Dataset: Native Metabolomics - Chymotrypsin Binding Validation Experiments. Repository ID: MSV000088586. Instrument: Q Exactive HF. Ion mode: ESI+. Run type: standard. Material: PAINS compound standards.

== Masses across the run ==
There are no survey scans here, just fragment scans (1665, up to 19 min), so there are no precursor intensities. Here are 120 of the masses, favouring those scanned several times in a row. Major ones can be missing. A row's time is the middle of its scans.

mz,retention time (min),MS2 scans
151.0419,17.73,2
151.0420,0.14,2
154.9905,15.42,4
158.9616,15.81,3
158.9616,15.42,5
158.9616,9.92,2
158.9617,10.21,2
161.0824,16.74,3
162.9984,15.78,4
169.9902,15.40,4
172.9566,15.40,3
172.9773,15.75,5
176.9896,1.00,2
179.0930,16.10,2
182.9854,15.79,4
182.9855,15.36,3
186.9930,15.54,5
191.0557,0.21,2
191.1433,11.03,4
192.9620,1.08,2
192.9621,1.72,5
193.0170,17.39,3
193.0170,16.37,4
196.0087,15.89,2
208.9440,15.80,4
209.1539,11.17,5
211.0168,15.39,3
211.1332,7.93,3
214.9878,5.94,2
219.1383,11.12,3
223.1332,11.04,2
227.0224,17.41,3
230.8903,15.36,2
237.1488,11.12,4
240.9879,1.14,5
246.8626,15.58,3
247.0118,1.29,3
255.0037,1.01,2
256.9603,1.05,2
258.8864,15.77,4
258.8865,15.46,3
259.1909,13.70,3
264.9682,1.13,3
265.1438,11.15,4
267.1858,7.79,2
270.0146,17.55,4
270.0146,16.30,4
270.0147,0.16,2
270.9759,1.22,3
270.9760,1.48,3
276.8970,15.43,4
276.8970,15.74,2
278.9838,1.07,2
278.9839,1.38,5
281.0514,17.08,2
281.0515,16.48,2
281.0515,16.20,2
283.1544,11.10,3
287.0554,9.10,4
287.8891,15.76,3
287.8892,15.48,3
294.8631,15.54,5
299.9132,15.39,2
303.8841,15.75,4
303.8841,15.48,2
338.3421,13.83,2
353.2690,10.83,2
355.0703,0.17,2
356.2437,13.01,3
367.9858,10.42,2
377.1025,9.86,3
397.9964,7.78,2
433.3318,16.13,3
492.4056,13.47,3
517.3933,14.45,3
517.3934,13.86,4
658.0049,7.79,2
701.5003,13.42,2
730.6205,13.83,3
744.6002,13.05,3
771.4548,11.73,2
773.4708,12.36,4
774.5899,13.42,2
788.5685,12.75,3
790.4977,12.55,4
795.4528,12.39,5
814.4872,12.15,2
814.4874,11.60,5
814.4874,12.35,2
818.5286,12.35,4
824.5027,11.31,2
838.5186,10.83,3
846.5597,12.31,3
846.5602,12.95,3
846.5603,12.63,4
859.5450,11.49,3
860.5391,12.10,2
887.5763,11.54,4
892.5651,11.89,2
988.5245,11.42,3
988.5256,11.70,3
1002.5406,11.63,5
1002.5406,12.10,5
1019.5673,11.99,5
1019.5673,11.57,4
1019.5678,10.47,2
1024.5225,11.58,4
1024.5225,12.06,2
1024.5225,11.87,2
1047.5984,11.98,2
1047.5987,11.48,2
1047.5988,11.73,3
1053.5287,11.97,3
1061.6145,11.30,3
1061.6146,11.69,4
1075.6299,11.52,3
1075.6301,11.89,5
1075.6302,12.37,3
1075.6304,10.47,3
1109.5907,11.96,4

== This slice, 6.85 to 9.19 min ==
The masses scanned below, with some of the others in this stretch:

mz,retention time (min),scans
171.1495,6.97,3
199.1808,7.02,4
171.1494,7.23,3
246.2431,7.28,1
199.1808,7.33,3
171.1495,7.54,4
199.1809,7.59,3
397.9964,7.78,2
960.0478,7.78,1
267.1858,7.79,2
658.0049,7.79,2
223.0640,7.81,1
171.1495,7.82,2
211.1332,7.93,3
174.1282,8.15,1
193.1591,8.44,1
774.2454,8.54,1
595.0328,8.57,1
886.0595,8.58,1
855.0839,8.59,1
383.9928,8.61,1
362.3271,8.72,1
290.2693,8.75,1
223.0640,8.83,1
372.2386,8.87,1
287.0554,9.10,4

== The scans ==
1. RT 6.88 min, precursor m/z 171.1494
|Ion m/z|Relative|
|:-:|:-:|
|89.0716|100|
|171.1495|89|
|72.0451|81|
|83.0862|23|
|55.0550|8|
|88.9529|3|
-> Likely formula C9H18N2O ([M+H]+, ion C9H19N2O+).
Annotated peaks: m/z 171.1495 precursor; m/z 89.0716 C3H9N2O+ (loss of C6H10); m/z 83.0862 C6H11+ (loss of C3H8N2O); m/z 72.0451 C3H6NO+ (loss of C6H13N); m/z 55.0550 C4H7+ (loss of C5H12N2O)
Chance of each structure for C9H18N2O [M+H]+: 3-Cyclohexyl-1,1-dimethylurea, CN(C)C(=O)NC1CCCCC1 (24%); something else (76%)

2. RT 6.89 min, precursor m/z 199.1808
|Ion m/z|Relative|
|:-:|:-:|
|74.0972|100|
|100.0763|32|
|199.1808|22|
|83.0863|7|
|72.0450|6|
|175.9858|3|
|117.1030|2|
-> Likely formula C11H22N2O ([M+H]+, ion C11H23N2O+). Likely class: Organic carbonic acids and derivatives.
Annotated peaks: m/z 199.1808 precursor; m/z 100.0763 C5H10NO+ (loss of C6H13N); m/z 83.0863 C6H11+ (loss of C5H12N2O); m/z 74.0972 C4H12N+ (loss of C7H11NO); m/z 72.0450 C3H6NO+ (loss of C8H17N)
Chance of each structure for C11H22N2O [M+H]+: 3-cyclohexyl-1,1-diethylurea, CCN(CC)C(=O)NC1CCCCC1 (20%); something else (80%)

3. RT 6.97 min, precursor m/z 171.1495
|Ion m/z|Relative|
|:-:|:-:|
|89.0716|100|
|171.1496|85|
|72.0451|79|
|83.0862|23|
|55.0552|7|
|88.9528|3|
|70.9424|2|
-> Likely formula C9H18N2O ([M+H]+, ion C9H19N2O+).
Annotated peaks: m/z 171.1496 precursor; m/z 89.0716 C3H9N2O+ (loss of C6H10); m/z 83.0862 C6H11+ (loss of C3H8N2O); m/z 72.0451 C3H6NO+ (loss of C6H13N); m/z 55.0552 C4H7+ (loss of C5H12N2O)
Chance of each structure for C9H18N2O [M+H]+: 3-Cyclohexyl-1,1-dimethylurea, CN(C)C(=O)NC1CCCCC1 (24%); something else (76%)

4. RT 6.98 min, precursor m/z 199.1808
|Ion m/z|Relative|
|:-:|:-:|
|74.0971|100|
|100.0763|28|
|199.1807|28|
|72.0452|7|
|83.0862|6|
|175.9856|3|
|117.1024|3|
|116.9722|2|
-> Likely formula C11H22N2O ([M+H]+, ion C11H23N2O+). Likely class: Organic carbonic acids and derivatives.
Annotated peaks: m/z 199.1807 precursor; m/z 100.0763 C5H10NO+ (loss of C6H13N); m/z 83.0862 C6H11+ (loss of C5H12N2O); m/z 74.0971 C4H12N+ (loss of C7H11NO); m/z 72.0452 C3H6NO+ (loss of C8H17N)
Chance of each structure for C11H22N2O [M+H]+: 3-cyclohexyl-1,1-diethylurea, CCN(CC)C(=O)NC1CCCCC1 (20%); something else (80%)

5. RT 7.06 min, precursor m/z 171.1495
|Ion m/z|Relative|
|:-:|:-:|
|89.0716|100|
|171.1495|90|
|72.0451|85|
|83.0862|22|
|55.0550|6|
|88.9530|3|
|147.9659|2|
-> Likely formula C9H18N2O ([M+H]+, ion C9H19N2O+).
Annotated peaks: m/z 171.1495 precursor; m/z 89.0716 C3H9N2O+ (loss of C6H10); m/z 83.0862 C6H11+ (loss of C3H8N2O); m/z 72.0451 C3H6NO+ (loss of C6H13N); m/z 55.0550 C4H7+ (loss of C5H12N2O)
Chance of each structure for C9H18N2O [M+H]+: 3-Cyclohexyl-1,1-dimethylurea, CN(C)C(=O)NC1CCCCC1 (24%); something else (76%)

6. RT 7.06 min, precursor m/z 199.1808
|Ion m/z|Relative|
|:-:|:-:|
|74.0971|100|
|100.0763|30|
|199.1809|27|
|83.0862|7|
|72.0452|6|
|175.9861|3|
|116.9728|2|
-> Likely formula C11H22N2O ([M+H]+, ion C11H23N2O+). Likely class: Organic carbonic acids and derivatives.
Annotated peaks: m/z 199.1809 precursor; m/z 100.0763 C5H10NO+ (loss of C6H13N); m/z 83.0862 C6H11+ (loss of C5H12N2O); m/z 74.0971 C4H12N+ (loss of C7H11NO); m/z 72.0452 C3H6NO+ (loss of C8H17N)
Chance of each structure for C11H22N2O [M+H]+: 3-cyclohexyl-1,1-diethylurea, CCN(CC)C(=O)NC1CCCCC1 (20%); something else (80%)

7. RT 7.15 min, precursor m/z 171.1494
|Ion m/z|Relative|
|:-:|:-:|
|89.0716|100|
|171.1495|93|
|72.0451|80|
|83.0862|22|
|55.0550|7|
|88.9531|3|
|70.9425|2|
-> Likely formula C9H18N2O ([M+H]+, ion C9H19N2O+).
Annotated peaks: m/z 171.1495 precursor; m/z 89.0716 C3H9N2O+ (loss of C6H10); m/z 83.0862 C6H11+ (loss of C3H8N2O); m/z 72.0451 C3H6NO+ (loss of C6H13N); m/z 55.0550 C4H7+ (loss of C5H12N2O)
Chance of each structure for C9H18N2O [M+H]+: 3-Cyclohexyl-1,1-dimethylurea, CN(C)C(=O)NC1CCCCC1 (24%); something else (76%)

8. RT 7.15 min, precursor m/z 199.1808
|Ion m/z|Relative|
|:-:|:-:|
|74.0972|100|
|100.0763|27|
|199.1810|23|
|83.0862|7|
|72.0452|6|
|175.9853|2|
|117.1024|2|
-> Likely formula C11H22N2O ([M+H]+, ion C11H23N2O+). Likely class: Organic carbonic acids and derivatives.
Annotated peaks: m/z 199.1810 precursor; m/z 100.0763 C5H10NO+ (loss of C6H13N); m/z 83.0862 C6H11+ (loss of C5H12N2O); m/z 74.0972 C4H12N+ (loss of C7H11NO); m/z 72.0452 C3H6NO+ (loss of C8H17N)
Chance of each structure for C11H22N2O [M+H]+: 3-cyclohexyl-1,1-diethylurea, CCN(CC)C(=O)NC1CCCCC1 (20%); something else (80%)

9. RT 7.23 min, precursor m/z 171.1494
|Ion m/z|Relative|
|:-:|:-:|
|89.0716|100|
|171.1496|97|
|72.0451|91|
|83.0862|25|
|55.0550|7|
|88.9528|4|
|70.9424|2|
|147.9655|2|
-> Likely formula C9H18N2O ([M+H]+, ion C9H19N2O+).
Annotated peaks: m/z 171.1496 precursor; m/z 89.0716 C3H9N2O+ (loss of C6H10); m/z 83.0862 C6H11+ (loss of C3H8N2O); m/z 72.0451 C3H6NO+ (loss of C6H13N); m/z 55.0550 C4H7+ (loss of C5H12N2O)
Chance of each structure for C9H18N2O [M+H]+: 3-Cyclohexyl-1,1-dimethylurea, CN(C)C(=O)NC1CCCCC1 (24%); something else (76%)

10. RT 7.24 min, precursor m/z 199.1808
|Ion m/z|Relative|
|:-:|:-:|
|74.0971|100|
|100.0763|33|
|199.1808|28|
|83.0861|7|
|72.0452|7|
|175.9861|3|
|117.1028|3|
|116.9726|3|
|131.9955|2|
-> Likely formula C11H22N2O ([M+H]+, ion C11H23N2O+). Likely class: Organic carbonic acids and derivatives.
Annotated peaks: m/z 199.1808 precursor; m/z 100.0763 C5H10NO+ (loss of C6H13N); m/z 83.0861 C6H11+ (loss of C5H12N2O); m/z 74.0971 C4H12N+ (loss of C7H11NO); m/z 72.0452 C3H6NO+ (loss of C8H17N)
Chance of each structure for C11H22N2O [M+H]+: 3-cyclohexyl-1,1-diethylurea, CCN(CC)C(=O)NC1CCCCC1 (20%); something else (80%)

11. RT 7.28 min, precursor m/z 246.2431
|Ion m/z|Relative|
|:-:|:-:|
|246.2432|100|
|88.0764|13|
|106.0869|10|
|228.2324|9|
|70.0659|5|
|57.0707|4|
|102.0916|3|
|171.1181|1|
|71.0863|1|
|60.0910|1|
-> The ion is C14H32NO2+.
Annotated peaks: m/z 246.2432 precursor; m/z 228.2324 C14H30NO+ (loss of H2O); m/z 71.0863 C5H11+ (loss of C9H21NO2); m/z 57.0707 C4H9+ (loss of C10H23NO2)

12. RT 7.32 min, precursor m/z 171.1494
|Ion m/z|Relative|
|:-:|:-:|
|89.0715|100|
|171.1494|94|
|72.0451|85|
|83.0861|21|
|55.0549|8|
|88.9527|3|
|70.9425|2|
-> Likely formula C9H18N2O ([M+H]+, ion C9H19N2O+).
Annotated peaks: m/z 171.1494 precursor; m/z 89.0715 C3H9N2O+ (loss of C6H10); m/z 83.0861 C6H11+ (loss of C3H8N2O); m/z 72.0451 C3H6NO+ (loss of C6H13N); m/z 55.0549 C4H7+ (loss of C5H12N2O)
Chance of each structure for C9H18N2O [M+H]+: 3-Cyclohexyl-1,1-dimethylurea, CN(C)C(=O)NC1CCCCC1 (24%); something else (76%)

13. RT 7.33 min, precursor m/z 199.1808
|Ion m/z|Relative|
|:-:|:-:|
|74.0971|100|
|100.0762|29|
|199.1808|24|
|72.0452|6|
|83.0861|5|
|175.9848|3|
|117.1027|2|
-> Likely formula C11H22N2O ([M+H]+, ion C11H23N2O+). Likely class: Organic carbonic acids and derivatives.
Annotated peaks: m/z 199.1808 precursor; m/z 100.0762 C5H10NO+ (loss of C6H13N); m/z 83.0861 C6H11+ (loss of C5H12N2O); m/z 74.0971 C4H12N+ (loss of C7H11NO); m/z 72.0452 C3H6NO+ (loss of C8H17N)
Chance of each structure for C11H22N2O [M+H]+: 3-cyclohexyl-1,1-diethylurea, CCN(CC)C(=O)NC1CCCCC1 (20%); something else (80%)

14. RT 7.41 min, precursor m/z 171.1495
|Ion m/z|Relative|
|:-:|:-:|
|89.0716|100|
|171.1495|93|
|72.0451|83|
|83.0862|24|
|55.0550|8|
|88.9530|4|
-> Likely formula C9H18N2O ([M+H]+, ion C9H19N2O+).
Annotated peaks: m/z 171.1495 precursor; m/z 89.0716 C3H9N2O+ (loss of C6H10); m/z 83.0862 C6H11+ (loss of C3H8N2O); m/z 72.0451 C3H6NO+ (loss of C6H13N); m/z 55.0550 C4H7+ (loss of C5H12N2O)
Chance of each structure for C9H18N2O [M+H]+: 3-Cyclohexyl-1,1-dimethylurea, CN(C)C(=O)NC1CCCCC1 (24%); something else (76%)

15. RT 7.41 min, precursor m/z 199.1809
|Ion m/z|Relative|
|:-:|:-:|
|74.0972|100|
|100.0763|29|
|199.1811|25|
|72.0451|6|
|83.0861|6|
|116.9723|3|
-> Likely formula C11H22N2O ([M+H]+, ion C11H23N2O+). Likely class: Organic carbonic acids and derivatives.
Annotated peaks: m/z 199.1811 precursor; m/z 100.0763 C5H10NO+ (loss of C6H13N); m/z 83.0861 C6H11+ (loss of C5H12N2O); m/z 74.0972 C4H12N+ (loss of C7H11NO); m/z 72.0451 C3H6NO+ (loss of C8H17N)
Chance of each structure for C11H22N2O [M+H]+: 3-cyclohexyl-1,1-diethylurea, CCN(CC)C(=O)NC1CCCCC1 (20%); something else (80%)

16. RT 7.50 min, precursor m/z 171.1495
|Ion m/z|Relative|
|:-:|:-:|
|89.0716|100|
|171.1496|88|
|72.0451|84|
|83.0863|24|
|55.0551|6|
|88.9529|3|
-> Likely formula C9H18N2O ([M+H]+, ion C9H19N2O+).
Annotated peaks: m/z 171.1496 precursor; m/z 89.0716 C3H9N2O+ (loss of C6H10); m/z 83.0863 C6H11+ (loss of C3H8N2O); m/z 72.0451 C3H6NO+ (loss of C6H13N); m/z 55.0551 C4H7+ (loss of C5H12N2O)
Chance of each structure for C9H18N2O [M+H]+: 3-Cyclohexyl-1,1-dimethylurea, CN(C)C(=O)NC1CCCCC1 (24%); something else (76%)

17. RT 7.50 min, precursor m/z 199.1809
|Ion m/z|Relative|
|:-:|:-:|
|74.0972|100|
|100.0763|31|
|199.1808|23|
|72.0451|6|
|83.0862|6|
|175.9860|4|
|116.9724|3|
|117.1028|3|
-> Likely formula C11H22N2O ([M+H]+, ion C11H23N2O+). Likely class: Organic carbonic acids and derivatives.
Annotated peaks: m/z 199.1808 precursor; m/z 100.0763 C5H10NO+ (loss of C6H13N); m/z 83.0862 C6H11+ (loss of C5H12N2O); m/z 74.0972 C4H12N+ (loss of C7H11NO); m/z 72.0451 C3H6NO+ (loss of C8H17N)
Chance of each structure for C11H22N2O [M+H]+: 3-cyclohexyl-1,1-diethylurea, CCN(CC)C(=O)NC1CCCCC1 (20%); something else (80%)

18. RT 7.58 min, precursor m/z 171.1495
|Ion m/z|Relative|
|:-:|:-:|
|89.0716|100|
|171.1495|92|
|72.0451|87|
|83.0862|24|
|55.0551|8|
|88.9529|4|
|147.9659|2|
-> Likely formula C9H18N2O ([M+H]+, ion C9H19N2O+).
Annotated peaks: m/z 171.1495 precursor; m/z 89.0716 C3H9N2O+ (loss of C6H10); m/z 83.0862 C6H11+ (loss of C3H8N2O); m/z 72.0451 C3H6NO+ (loss of C6H13N); m/z 55.0551 C4H7+ (loss of C5H12N2O)
Chance of each structure for C9H18N2O [M+H]+: 3-Cyclohexyl-1,1-dimethylurea, CN(C)C(=O)NC1CCCCC1 (24%); something else (76%)

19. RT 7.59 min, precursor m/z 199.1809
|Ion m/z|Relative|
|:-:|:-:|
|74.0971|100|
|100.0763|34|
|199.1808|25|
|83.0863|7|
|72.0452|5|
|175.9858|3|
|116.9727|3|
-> Likely formula C11H22N2O ([M+H]+, ion C11H23N2O+). Likely class: Organic carbonic acids and derivatives.
Annotated peaks: m/z 199.1808 precursor; m/z 100.0763 C5H10NO+ (loss of C6H13N); m/z 83.0863 C6H11+ (loss of C5H12N2O); m/z 74.0971 C4H12N+ (loss of C7H11NO); m/z 72.0452 C3H6NO+ (loss of C8H17N)
Chance of each structure for C11H22N2O [M+H]+: 3-cyclohexyl-1,1-diethylurea, CCN(CC)C(=O)NC1CCCCC1 (20%); something else (80%)

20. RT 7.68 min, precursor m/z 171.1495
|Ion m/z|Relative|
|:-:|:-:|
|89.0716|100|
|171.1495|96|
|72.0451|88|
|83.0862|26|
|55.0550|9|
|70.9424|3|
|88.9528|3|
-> Likely formula C9H18N2O ([M+H]+, ion C9H19N2O+).
Annotated peaks: m/z 171.1495 precursor; m/z 89.0716 C3H9N2O+ (loss of C6H10); m/z 83.0862 C6H11+ (loss of C3H8N2O); m/z 72.0451 C3H6NO+ (loss of C6H13N); m/z 55.0550 C4H7+ (loss of C5H12N2O)
Chance of each structure for C9H18N2O [M+H]+: 3-Cyclohexyl-1,1-dimethylurea, CN(C)C(=O)NC1CCCCC1 (24%); something else (76%)

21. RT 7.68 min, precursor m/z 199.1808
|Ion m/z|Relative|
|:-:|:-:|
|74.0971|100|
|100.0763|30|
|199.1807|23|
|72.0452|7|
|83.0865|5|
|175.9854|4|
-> Likely formula C11H22N2O ([M+H]+, ion C11H23N2O+). Likely class: Organic carbonic acids and derivatives.
Annotated peaks: m/z 199.1807 precursor; m/z 100.0763 C5H10NO+ (loss of C6H13N); m/z 83.0865 C6H11+ (loss of C5H12N2O); m/z 74.0971 C4H12N+ (loss of C7H11NO); m/z 72.0452 C3H6NO+ (loss of C8H17N)
Chance of each structure for C11H22N2O [M+H]+: 3-cyclohexyl-1,1-diethylurea, CCN(CC)C(=O)NC1CCCCC1 (20%); something else (80%)

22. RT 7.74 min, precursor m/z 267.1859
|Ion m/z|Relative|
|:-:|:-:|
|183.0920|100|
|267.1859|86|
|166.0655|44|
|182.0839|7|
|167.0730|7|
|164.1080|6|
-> The ion is C18H23N2+.
Annotated peaks: m/z 267.1859 precursor; m/z 183.0920 C12H11N2+ (loss of C6H12); m/z 166.0655 C12H8N+ (loss of C6H15N)
Chance of each structure for C18H22N2 [M+H]+: CC(C)CC(C)N=C1C=CC(=Nc2ccccc2)C=C1 (27%); CCC(C)C(C)N=C1C=CC(=Nc2ccccc2)C=C1 (4%); something else (69%)

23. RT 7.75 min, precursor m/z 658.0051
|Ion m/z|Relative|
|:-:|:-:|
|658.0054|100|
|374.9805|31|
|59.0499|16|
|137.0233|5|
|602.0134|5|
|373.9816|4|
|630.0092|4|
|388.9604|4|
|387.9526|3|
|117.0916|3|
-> By mass alone: 117.0916 C6H13O2+.

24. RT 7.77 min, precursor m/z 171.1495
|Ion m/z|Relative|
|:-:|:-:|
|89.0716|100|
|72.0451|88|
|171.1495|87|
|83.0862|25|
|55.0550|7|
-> Likely formula C9H18N2O ([M+H]+, ion C9H19N2O+).
Annotated peaks: m/z 171.1495 precursor; m/z 89.0716 C3H9N2O+ (loss of C6H10); m/z 83.0862 C6H11+ (loss of C3H8N2O); m/z 72.0451 C3H6NO+ (loss of C6H13N); m/z 55.0550 C4H7+ (loss of C5H12N2O)
Chance of each structure for C9H18N2O [M+H]+: 3-Cyclohexyl-1,1-dimethylurea, CN(C)C(=O)NC1CCCCC1 (24%); something else (76%)

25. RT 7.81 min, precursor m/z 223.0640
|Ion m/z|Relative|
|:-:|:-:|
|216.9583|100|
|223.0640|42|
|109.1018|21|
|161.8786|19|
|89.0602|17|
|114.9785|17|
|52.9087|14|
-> By mass alone: 89.0602 C4H9O2+. Often a marker: 89.0602 (polyethylene glycol unit); isomers are possible.

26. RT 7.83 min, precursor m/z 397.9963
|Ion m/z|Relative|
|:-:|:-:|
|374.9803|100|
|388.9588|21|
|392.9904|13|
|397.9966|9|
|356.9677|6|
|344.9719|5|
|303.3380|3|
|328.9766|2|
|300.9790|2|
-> Likely inorganic or metal-containing ion.

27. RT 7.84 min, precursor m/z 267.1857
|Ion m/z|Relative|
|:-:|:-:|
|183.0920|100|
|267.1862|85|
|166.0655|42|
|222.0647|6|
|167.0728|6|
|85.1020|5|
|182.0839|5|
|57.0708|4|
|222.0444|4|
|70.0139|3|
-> The ion is C18H23N2+.
Annotated peaks: m/z 267.1862 precursor; m/z 183.0920 C12H11N2+ (loss of C6H12); m/z 166.0655 C12H8N+ (loss of C6H15N); m/z 85.1020 C6H13+ (loss of C12H10N2); m/z 57.0708 C4H9+
Chance of each structure for C18H22N2 [M+H]+: CC(C)CC(C)N=C1C=CC(=Nc2ccccc2)C=C1 (27%); CCC(C)C(C)N=C1C=CC(=Nc2ccccc2)C=C1 (4%); something else (69%)

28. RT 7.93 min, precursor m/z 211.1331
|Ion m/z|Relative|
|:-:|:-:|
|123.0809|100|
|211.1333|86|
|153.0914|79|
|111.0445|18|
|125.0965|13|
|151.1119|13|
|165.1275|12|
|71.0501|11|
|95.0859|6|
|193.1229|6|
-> The ion is C12H19O3+.
Annotated peaks: m/z 211.1333 precursor; m/z 193.1229 C12H17O2+ (loss of H2O); m/z 165.1275 C11H17O+ (loss of CH2O2); m/z 153.0914 C9H13O2+ (loss of C3H6O); m/z 151.1119 C10H15O+ (loss of C2H4O2); m/z 125.0965 C8H13O+ (loss of C4H6O2); m/z 123.0809 C8H11O+ (loss of C4H8O2); m/z 111.0445 C6H7O2+ (loss of C6H12O); m/z 95.0859 C7H11+ (loss of C5H8O3); m/z 71.0501 C4H7O+ (loss of C8H12O2)

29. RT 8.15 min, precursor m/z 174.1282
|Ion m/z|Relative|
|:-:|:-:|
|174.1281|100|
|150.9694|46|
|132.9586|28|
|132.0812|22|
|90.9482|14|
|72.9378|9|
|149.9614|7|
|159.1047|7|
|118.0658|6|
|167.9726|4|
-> The ion is C12H16N+.

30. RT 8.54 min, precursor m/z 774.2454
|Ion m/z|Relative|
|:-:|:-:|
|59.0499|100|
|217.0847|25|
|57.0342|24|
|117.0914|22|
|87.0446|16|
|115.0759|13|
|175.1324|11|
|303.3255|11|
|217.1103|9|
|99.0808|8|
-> By mass alone: 117.0914 C6H13O2+, 115.0759 C6H11O2+, 99.0808 C6H11O+, 87.0446 C4H7O2+, 57.0342 C3H5O+.

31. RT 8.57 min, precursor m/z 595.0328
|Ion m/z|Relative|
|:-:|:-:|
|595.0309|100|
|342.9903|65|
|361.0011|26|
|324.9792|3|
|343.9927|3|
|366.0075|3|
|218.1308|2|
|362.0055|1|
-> Ranked ion formulas (unconfirmed): C14H21N4O18P2+, score 0.14.

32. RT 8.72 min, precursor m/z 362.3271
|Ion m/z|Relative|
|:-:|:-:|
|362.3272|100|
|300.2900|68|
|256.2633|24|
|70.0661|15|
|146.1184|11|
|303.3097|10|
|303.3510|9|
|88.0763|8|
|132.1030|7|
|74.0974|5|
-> [M+H]+ of C20H43NO4; a weak lead is CCCCCCCCCCCCN(CCOCCO)CCOCCO or something close to it. Likely class: Organonitrogen compounds.
Annotated peaks: m/z 362.3272 precursor; m/z 300.2900 C18H38NO2+ (loss of C2H6O2); m/z 146.1184 C7H16NO2+; m/z 132.1030 C6H14NO2+; m/z 88.0763 C4H10NO+; m/z 74.0974 C4H12N+; m/z 70.0661 C4H8N+

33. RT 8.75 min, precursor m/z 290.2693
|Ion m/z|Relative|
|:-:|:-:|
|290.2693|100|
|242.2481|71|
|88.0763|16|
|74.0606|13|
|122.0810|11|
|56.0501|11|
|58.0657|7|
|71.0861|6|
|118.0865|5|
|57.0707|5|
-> The ion is C16H36NO3+. Likely class: Organonitrogen compounds.
Annotated peaks: m/z 290.2693 precursor; m/z 242.2481 C15H32NO+ (loss of CH4O2); m/z 122.0810 C4H12NO3+ (loss of C12H24); m/z 118.0865 C5H12NO2+ (loss of C11H24O); m/z 88.0763 C4H10NO+; m/z 74.0606 C3H8NO+; m/z 71.0861 C5H11+; m/z 58.0657 C3H8N+; m/z 57.0707 C4H9+; m/z 56.0501 C3H6N+

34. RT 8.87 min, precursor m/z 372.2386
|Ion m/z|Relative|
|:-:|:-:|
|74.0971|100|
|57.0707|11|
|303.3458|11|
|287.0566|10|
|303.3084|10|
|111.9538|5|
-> Ranked ion formulas (unconfirmed): C19H34NO6+, score 0.28. By mass alone: 74.0971 C4H12N+.

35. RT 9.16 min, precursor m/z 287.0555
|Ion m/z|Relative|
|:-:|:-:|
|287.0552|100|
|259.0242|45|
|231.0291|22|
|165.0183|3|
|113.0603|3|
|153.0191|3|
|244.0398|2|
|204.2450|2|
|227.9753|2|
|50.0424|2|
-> The ion is C15H11O6+.
Annotated peaks: m/z 287.0552 precursor; m/z 259.0242 C13H7O6+ (loss of C2H4); m/z 231.0291 C12H7O5+ (loss of C3H4O); m/z 165.0183 C8H5O4+ (loss of C7H6O2); m/z 153.0191 C7H5O4+ (loss of C8H6O2)

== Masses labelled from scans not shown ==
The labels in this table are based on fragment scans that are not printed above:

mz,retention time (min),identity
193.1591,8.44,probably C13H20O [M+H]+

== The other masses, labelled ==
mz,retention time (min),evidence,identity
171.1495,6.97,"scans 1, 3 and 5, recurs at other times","probably C9H18N2O [M+H]+ (perhaps background, or a peak's tail)"
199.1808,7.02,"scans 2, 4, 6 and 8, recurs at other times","probably C11H22N2O [M+H]+ (perhaps background, or a peak's tail)"
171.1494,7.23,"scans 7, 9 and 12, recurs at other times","probably C9H18N2O [M+H]+ (perhaps background, or a peak's tail)"
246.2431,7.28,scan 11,C14H32NO2+
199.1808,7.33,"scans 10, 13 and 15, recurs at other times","probably C11H22N2O [M+H]+ (perhaps background, or a peak's tail)"
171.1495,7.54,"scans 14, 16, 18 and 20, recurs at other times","probably C9H18N2O [M+H]+ (perhaps background, or a peak's tail)"
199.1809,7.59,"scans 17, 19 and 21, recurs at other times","probably C11H22N2O [M+H]+ (perhaps background, or a peak's tail)"
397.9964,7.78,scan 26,probably an inorganic or metal-containing ion
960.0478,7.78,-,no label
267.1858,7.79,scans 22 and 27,C18H23N2+
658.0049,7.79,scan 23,no label
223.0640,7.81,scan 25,no label
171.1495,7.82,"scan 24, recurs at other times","probably C9H18N2O [M+H]+ (perhaps background, or a peak's tail)"
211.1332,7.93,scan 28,C12H19O3+
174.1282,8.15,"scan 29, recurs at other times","probably C12H16N+ (perhaps background, or a peak's tail)"
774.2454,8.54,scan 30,no label
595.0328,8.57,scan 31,no label
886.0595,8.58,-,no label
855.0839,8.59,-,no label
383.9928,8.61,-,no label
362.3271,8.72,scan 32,"tentatively CCCCCCCCCCCCN(CCOCCO)CCOCCO or an isomer, C20H43NO4 [M+H]+, usually a lab contaminant"
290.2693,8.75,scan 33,C16H36NO3+
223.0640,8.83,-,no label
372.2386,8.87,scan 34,no label
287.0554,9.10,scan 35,C15H11O6+